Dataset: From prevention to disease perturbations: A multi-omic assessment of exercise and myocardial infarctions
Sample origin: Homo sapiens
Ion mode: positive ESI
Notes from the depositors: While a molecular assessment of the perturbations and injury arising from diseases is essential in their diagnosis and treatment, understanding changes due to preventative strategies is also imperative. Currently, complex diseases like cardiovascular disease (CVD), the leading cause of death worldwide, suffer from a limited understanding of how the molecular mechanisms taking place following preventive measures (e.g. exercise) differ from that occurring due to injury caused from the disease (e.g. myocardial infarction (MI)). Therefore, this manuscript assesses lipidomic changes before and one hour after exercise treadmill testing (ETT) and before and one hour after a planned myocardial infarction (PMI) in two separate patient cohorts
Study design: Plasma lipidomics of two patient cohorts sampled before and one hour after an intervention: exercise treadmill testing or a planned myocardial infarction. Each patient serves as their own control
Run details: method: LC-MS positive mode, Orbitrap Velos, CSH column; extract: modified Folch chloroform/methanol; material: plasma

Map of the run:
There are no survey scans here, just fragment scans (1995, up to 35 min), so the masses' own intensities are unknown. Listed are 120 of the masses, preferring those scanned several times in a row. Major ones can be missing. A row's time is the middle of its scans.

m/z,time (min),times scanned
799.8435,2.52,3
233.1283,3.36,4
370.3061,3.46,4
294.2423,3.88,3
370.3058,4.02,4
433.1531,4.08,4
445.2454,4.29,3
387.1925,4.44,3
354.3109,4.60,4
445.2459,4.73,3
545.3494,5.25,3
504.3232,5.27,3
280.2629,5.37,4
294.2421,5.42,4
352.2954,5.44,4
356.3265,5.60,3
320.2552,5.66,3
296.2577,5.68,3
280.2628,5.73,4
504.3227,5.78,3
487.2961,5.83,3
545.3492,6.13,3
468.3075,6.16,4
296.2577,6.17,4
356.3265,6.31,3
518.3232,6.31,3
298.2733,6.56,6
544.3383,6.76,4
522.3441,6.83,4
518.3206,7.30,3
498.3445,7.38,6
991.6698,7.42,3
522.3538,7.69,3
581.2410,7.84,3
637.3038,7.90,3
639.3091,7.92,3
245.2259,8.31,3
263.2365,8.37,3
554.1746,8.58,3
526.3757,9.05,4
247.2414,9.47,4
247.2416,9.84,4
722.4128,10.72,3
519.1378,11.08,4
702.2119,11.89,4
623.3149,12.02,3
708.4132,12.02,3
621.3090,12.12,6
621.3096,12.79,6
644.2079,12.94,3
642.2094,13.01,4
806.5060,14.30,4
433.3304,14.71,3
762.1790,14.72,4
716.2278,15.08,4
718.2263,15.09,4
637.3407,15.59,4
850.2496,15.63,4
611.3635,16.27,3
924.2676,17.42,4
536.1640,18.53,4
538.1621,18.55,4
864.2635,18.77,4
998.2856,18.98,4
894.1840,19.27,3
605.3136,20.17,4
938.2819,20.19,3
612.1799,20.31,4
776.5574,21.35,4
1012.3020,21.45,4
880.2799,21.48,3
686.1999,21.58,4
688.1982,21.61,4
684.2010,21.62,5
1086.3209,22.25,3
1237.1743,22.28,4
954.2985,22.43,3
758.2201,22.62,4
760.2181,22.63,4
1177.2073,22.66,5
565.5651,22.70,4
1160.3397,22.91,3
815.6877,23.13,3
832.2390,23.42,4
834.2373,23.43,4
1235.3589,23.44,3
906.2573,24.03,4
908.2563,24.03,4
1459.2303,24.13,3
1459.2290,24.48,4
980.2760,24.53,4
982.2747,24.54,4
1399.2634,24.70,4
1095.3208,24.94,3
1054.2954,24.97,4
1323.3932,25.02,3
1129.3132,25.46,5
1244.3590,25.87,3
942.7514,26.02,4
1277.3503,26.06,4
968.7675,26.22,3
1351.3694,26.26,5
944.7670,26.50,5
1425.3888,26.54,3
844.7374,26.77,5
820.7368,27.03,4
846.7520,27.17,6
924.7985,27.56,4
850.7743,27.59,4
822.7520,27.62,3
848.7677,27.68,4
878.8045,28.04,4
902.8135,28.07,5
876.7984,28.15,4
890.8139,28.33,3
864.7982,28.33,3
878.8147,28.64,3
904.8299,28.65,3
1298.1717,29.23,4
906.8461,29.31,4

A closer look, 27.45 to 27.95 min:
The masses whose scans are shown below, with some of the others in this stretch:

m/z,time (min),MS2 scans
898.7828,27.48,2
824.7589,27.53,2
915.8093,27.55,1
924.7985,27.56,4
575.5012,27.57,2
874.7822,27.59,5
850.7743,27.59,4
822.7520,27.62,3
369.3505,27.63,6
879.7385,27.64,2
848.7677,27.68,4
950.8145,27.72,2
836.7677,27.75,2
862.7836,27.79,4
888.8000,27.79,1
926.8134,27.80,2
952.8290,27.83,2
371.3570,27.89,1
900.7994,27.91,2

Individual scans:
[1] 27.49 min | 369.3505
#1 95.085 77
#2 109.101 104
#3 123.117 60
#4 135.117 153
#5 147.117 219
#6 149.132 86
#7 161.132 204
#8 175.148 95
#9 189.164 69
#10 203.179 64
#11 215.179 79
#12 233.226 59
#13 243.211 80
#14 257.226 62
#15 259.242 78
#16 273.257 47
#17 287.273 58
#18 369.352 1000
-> The ion is C27H45+. (p = 1.00). Likely class: Steroids and steroid derivatives.
Annotated peaks: 95.085: C7H11+ | 109.101: C8H13+ | 123.117: C9H15+ | 135.117: C10H15+ | 147.117: C11H15+ | 149.132: C11H17+ | 161.132: C12H17+ | 175.148: C13H19+ (C14H26 lost) | 189.164: C14H21+ (C13H24 lost) | 203.179: C15H23+ (C12H22 lost) | 215.179: C16H23+ (C11H22 lost) | 233.226: C17H29+ (C10H16 lost) | 243.211: C18H27+ (C9H18 lost) | 257.226: C19H29+ (C8H16 lost) | 259.242: C19H31+ (C8H14 lost) | 273.257: C20H33+ (C7H12 lost) | 287.273: C21H35+ (C6H10 lost) | 369.352: precursor

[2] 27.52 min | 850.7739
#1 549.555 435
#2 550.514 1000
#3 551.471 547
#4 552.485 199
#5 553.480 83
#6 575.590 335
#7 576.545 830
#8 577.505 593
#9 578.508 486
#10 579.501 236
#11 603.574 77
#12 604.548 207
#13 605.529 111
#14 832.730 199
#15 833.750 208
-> Ion formula probably C53H102NO6+. The selected precursor is its M+2 isotope peak.

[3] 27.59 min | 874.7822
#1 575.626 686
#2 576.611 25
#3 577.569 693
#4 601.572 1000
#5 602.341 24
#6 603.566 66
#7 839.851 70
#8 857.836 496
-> Ion formula probably C55H104NO6+. This scan alone may not settle the call.

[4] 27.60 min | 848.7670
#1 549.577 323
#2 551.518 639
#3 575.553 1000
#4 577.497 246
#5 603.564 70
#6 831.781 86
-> The ion is C53H102NO6+. This scan alone may not settle the call.

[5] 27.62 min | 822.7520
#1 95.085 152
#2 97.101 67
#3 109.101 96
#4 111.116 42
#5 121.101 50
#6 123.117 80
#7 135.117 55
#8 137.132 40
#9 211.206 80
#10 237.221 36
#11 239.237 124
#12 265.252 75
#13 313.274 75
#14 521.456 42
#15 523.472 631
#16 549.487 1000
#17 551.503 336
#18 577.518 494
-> Lipid: TG 48:1 (C51H96O6, [M+NH4]+).
Annotated peaks: 95.085: C7H11+ | 97.101: C7H13+ | 109.101: C8H13+ | 111.116: C8H15+ | 121.101: C9H13+ | 123.117: C9H15+ | 135.117: C10H15+ | 211.206: C14H27O+ | 239.237: C16H31O+ | 265.252: C18H33O+ | 313.274: C19H37O3+ | 521.456: C33H61O4+ | 523.472: C33H63O4+ | 549.487: C35H65O4+ | 551.503: C35H67O4+ | 577.518: C37H69O4+

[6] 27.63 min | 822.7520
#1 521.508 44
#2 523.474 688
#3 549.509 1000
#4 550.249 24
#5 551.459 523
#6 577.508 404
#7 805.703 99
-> Ion formula probably C51H100NO6+. This scan alone may not settle the call.

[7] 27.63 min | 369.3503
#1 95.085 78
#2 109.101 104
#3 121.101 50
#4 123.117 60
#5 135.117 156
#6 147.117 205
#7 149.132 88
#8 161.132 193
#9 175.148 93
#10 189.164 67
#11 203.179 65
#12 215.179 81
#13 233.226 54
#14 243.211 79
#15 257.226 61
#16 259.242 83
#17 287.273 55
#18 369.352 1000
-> The ion is C27H45+. (p = 1.00). Likely class: Steroids and steroid derivatives.
Annotated peaks: 95.085: C7H11+ | 109.101: C8H13+ | 121.101: C9H13+ | 123.117: C9H15+ | 135.117: C10H15+ | 147.117: C11H15+ | 149.132: C11H17+ | 161.132: C12H17+ | 175.148: C13H19+ (C14H26 lost) | 189.164: C14H21+ (C13H24 lost) | 203.179: C15H23+ (C12H22 lost) | 215.179: C16H23+ (C11H22 lost) | 233.226: C17H29+ (C10H16 lost) | 243.211: C18H27+ (C9H18 lost) | 257.226: C19H29+ (C8H16 lost) | 259.242: C19H31+ (C8H14 lost) | 287.273: C21H35+ (C6H10 lost) | 369.352: precursor

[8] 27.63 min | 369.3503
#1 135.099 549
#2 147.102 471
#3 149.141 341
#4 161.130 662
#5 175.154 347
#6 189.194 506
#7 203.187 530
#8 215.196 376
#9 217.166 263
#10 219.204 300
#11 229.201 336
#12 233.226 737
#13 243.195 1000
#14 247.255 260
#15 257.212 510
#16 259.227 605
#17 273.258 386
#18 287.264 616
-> The ion is C27H45+. This scan alone may not settle the call. Much of the strong signal is not assigned to this ion.

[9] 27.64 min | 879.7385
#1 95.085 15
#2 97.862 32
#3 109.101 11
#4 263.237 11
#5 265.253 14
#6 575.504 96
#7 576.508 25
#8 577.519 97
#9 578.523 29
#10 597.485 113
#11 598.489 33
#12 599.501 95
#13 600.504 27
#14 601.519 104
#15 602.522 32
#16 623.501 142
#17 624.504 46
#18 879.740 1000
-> Ion C55H100NaO6+, likely [M+Na]+ of C55H100O6; structure open. (p = 0.99).
Annotated peaks: 95.085: C7H11+ | 109.101: C8H13+ | 263.237: C18H31O+ | 265.253: C18H33O+ | 575.504: C37H67O4+ | 577.519: C37H69O4+ | 599.501: C37H68NaO4+ | 601.519: C39H69O4+ | 623.501: C39H68NaO4+ | 879.740: precursor

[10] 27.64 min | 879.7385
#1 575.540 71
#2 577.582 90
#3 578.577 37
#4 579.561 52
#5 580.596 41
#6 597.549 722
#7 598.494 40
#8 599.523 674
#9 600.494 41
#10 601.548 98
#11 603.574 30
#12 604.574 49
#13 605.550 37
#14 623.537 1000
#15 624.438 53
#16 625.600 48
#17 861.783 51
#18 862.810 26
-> Ion C55H100NaO6+, likely [M+Na]+ of C55H100O6; structure open. (p = 0.92). Likely class: Glycerolipids. This scan alone may not settle the call.
Annotated peaks: 575.540: C38H71O3+ | 599.523: C36H71O6+

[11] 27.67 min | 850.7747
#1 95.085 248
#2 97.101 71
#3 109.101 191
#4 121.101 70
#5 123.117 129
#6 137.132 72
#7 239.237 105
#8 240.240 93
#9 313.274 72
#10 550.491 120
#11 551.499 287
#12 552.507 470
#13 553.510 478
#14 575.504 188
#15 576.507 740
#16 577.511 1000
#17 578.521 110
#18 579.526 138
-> The ion is C53H102NO6+. The selected precursor is its M+2 isotope peak.

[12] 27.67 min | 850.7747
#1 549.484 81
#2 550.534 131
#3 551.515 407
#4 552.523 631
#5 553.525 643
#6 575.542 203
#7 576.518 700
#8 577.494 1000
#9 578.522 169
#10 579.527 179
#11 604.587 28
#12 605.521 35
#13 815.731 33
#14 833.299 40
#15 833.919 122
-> The ion is C53H102NO6+. The selected precursor is its M+2 isotope peak.

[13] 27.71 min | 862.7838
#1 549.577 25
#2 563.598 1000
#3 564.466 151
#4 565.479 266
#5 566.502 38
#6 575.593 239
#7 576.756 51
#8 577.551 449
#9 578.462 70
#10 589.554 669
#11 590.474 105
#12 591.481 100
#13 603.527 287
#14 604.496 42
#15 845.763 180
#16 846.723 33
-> Ion formula probably C54H104NO6+.

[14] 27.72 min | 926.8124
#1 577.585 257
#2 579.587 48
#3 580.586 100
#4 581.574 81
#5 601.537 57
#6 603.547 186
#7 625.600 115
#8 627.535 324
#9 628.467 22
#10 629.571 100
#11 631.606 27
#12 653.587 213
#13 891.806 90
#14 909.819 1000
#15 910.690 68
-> The ion is C59H108NO6+. This scan alone may not settle the call.

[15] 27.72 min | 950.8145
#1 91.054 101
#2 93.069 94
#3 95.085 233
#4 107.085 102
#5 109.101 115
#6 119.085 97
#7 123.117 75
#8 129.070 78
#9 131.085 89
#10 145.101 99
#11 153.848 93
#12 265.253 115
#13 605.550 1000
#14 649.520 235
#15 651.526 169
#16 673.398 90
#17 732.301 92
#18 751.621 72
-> Ion formula probably C61H108NO6+.
Annotated peaks: 91.054: C7H7+ | 93.069: C7H9+ | 95.085: C7H11+ | 107.085: C8H11+ | 109.101: C8H13+ | 119.085: C9H11+ | 123.117: C9H15+ | 129.070: C10H9+ | 131.085: C10H11+ | 145.101: C11H13+ | 265.253: C18H33O+ | 605.550: C39H73O4+ | 649.520: C43H69O4+ | 751.621: C49H83O5+ (C12H25NO lost)

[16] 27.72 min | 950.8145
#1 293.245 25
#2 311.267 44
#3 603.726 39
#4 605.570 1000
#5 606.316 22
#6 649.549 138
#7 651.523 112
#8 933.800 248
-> The ion is C61H108NO6+. This scan alone may not settle the call.

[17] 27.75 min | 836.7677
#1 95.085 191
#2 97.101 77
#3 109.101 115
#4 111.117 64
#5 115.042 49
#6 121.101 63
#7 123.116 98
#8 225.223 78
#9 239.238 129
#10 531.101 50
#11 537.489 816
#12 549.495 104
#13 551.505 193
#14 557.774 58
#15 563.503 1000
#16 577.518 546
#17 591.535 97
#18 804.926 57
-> [M+NH4]+ of TG 49:1, C52H98O6 (rule-based lipid annotation). Sum composition; the individual chains are not resolved.
Annotated peaks: 95.085: C7H11+ | 97.101: C7H13+ | 109.101: C8H13+ | 111.117: C8H15+ | 121.101: C9H13+ | 123.116: C9H15+ | 537.489: C34H65O4+ | 551.505: C35H67O4+ | 563.503: C36H67O4+ | 577.518: C37H69O4+ | 591.535: C38H71O4+

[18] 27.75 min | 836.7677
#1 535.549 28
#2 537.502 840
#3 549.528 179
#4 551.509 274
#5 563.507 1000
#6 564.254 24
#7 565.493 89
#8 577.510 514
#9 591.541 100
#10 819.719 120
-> The ion is C52H102NO6+. This scan alone may not settle the call.

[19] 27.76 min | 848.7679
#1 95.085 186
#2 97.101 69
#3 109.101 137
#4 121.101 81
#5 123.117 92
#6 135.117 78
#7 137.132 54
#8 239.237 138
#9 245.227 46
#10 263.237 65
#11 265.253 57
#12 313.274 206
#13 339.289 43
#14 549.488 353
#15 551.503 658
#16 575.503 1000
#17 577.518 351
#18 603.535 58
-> Level 3: TG 50:2 | C53H98O6 | [M+NH4]+. Only the total of carbons and double bonds is known.
Annotated peaks: 95.085: C7H11+ | 97.101: C7H13+ | 109.101: C8H13+ | 121.101: C9H13+ | 123.117: C9H15+ | 135.117: C10H15+ | 137.132: C10H17+ | 239.237: C16H31O+ | 245.227: C18H29+ | 263.237: C18H31O+ | 265.253: C18H33O+ | 313.274: C19H37O3+ | 339.289: C21H39O3+ | 549.488: C35H65O4+ | 551.503: C35H67O4+ | 575.503: C37H67O4+ | 577.518: C37H69O4+ | 603.535: C39H71O4+

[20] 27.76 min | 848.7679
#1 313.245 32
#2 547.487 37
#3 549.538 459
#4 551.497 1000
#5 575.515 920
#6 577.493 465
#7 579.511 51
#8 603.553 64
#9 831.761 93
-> The ion is C53H102NO6+. This scan alone may not settle the call. Much of the strong signal is not assigned to this ion.

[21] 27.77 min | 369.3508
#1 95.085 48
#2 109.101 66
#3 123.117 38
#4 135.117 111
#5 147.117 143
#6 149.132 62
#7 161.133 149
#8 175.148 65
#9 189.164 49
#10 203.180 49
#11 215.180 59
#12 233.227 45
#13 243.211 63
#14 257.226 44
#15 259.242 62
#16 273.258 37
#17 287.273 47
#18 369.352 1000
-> The ion is C27H45+. (p = 1.00).
Annotated peaks: 95.085: C7H11+ | 109.101: C8H13+ | 123.117: C9H15+ | 135.117: C10H15+ | 147.117: C11H15+ | 149.132: C11H17+ | 161.133: C12H17+ | 175.148: C13H19+ (C14H26 lost) | 189.164: C14H21+ (C13H24 lost) | 203.180: C15H23+ (C12H22 lost) | 215.180: C16H23+ (C11H22 lost) | 233.227: C17H29+ (C10H16 lost) | 243.211: C18H27+ (C9H18 lost) | 257.226: C19H29+ (C8H16 lost) | 259.242: C19H31+ (C8H14 lost) | 273.258: C20H33+ (C7H12 lost) | 287.273: C21H35+ (C6H10 lost) | 369.352: precursor

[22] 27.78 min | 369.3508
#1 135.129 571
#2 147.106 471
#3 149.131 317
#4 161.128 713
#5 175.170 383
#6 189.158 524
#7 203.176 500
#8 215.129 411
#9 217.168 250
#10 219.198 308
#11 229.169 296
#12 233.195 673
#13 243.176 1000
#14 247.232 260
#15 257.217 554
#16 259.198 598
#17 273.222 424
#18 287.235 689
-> Ion formula probably C27H45+. This scan alone may not settle the call. Much of the strong signal is not assigned to this ion.

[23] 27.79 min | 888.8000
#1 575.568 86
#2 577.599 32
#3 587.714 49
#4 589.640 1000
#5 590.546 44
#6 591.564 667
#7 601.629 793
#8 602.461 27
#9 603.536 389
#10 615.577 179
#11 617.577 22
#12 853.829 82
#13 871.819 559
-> Ion formula probably C56H106NO6+. This scan alone may not settle the call.

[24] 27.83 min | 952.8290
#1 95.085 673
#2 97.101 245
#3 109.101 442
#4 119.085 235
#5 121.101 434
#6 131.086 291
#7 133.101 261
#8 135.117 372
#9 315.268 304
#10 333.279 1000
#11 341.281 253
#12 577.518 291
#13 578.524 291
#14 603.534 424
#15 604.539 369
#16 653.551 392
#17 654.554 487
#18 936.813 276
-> [M+NH4]+ of TG 58:6, C61H106O6 (rule-based lipid annotation).
Annotated peaks: 95.085: C7H11+ | 97.101: C7H13+ | 109.101: C8H13+ | 119.085: C9H11+ | 121.101: C9H13+ | 131.086: C10H11+ | 133.101: C10H13+ | 135.117: C10H15+ | 315.268: C22H35O+ | 333.279: C22H37O2+ | 577.518: C37H69O4+ | 603.534: C39H71O4+ | 653.551: C43H73O4+ | 936.813: C61H108O6+•

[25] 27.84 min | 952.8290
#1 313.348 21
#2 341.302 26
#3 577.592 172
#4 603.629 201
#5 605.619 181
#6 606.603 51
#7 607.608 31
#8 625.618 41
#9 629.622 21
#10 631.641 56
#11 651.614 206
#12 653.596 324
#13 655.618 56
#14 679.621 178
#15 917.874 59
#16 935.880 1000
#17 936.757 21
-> The ion is C61H110NO6+. This scan alone may not settle the call.

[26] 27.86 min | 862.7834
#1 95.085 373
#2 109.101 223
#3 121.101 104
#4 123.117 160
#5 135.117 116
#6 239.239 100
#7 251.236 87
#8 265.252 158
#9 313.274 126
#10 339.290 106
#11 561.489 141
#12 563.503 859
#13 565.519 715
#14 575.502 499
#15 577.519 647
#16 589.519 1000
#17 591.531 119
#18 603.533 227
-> triacylglycerol; TG 51:2; C54H100O6; [M+NH4]+. Sum composition; the individual chains are not resolved.
Annotated peaks: 95.085: C7H11+ | 109.101: C8H13+ | 121.101: C9H13+ | 123.117: C9H15+ | 135.117: C10H15+ | 251.236: C17H31O+ | 265.252: C18H33O+ | 313.274: C19H37O3+ | 339.290: C21H39O3+ | 561.489: C36H65O4+ | 563.503: C36H67O4+ | 565.519: C36H69O4+ | 575.502: C37H67O4+ | 577.519: C37H69O4+ | 589.519: C38H69O4+ | 603.533: C39H71O4+

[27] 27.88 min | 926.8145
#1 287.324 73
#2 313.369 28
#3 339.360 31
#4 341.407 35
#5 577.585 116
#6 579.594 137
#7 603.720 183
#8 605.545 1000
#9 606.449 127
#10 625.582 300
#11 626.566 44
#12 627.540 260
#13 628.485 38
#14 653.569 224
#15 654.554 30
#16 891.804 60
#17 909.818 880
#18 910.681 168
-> The ion is C59H108NO6+.

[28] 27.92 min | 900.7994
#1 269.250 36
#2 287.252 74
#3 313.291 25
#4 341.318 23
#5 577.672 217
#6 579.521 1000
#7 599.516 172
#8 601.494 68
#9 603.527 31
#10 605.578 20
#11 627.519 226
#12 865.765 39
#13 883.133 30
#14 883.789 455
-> The ion is C57H106NO6+. This scan alone may not settle the call.

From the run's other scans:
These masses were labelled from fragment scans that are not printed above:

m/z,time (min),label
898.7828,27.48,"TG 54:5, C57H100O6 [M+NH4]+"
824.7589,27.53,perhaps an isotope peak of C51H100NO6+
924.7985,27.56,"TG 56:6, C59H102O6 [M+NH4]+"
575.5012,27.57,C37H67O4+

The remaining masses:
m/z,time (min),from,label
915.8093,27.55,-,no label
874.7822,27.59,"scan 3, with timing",probably [M+NH4]+ of the molecule that gives 879.7385 (C55H100O6)
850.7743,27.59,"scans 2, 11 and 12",perhaps an isotope peak of C53H102NO6+
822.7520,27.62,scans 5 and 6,"TG 48:1, C51H96O6 [M+NH4]+"
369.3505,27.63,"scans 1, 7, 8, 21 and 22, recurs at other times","C27H45+ (perhaps background, or a peak's tail)"
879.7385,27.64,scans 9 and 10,probably C55H100O6 [M+Na]+
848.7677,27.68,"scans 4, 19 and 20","TG 50:2, C53H98O6 [M+NH4]+"
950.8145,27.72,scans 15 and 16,tentatively C61H108NO6+
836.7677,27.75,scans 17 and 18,"TG 49:1, C52H98O6 [M+NH4]+"
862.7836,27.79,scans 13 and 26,"TG 51:2, C54H100O6 [M+NH4]+"
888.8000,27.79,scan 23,tentatively C56H106NO6+
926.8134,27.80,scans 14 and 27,probably C59H108NO6+
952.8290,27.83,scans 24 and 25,"TG 58:6, C61H106O6 [M+NH4]+"
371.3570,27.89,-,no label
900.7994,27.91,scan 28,probably C57H106NO6+

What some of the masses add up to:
- At 27.64 min, 2 masses probably come from one molecule, C55H100O6: 879.7385 [M+Na]+ and 874.7822 [M+NH4]+.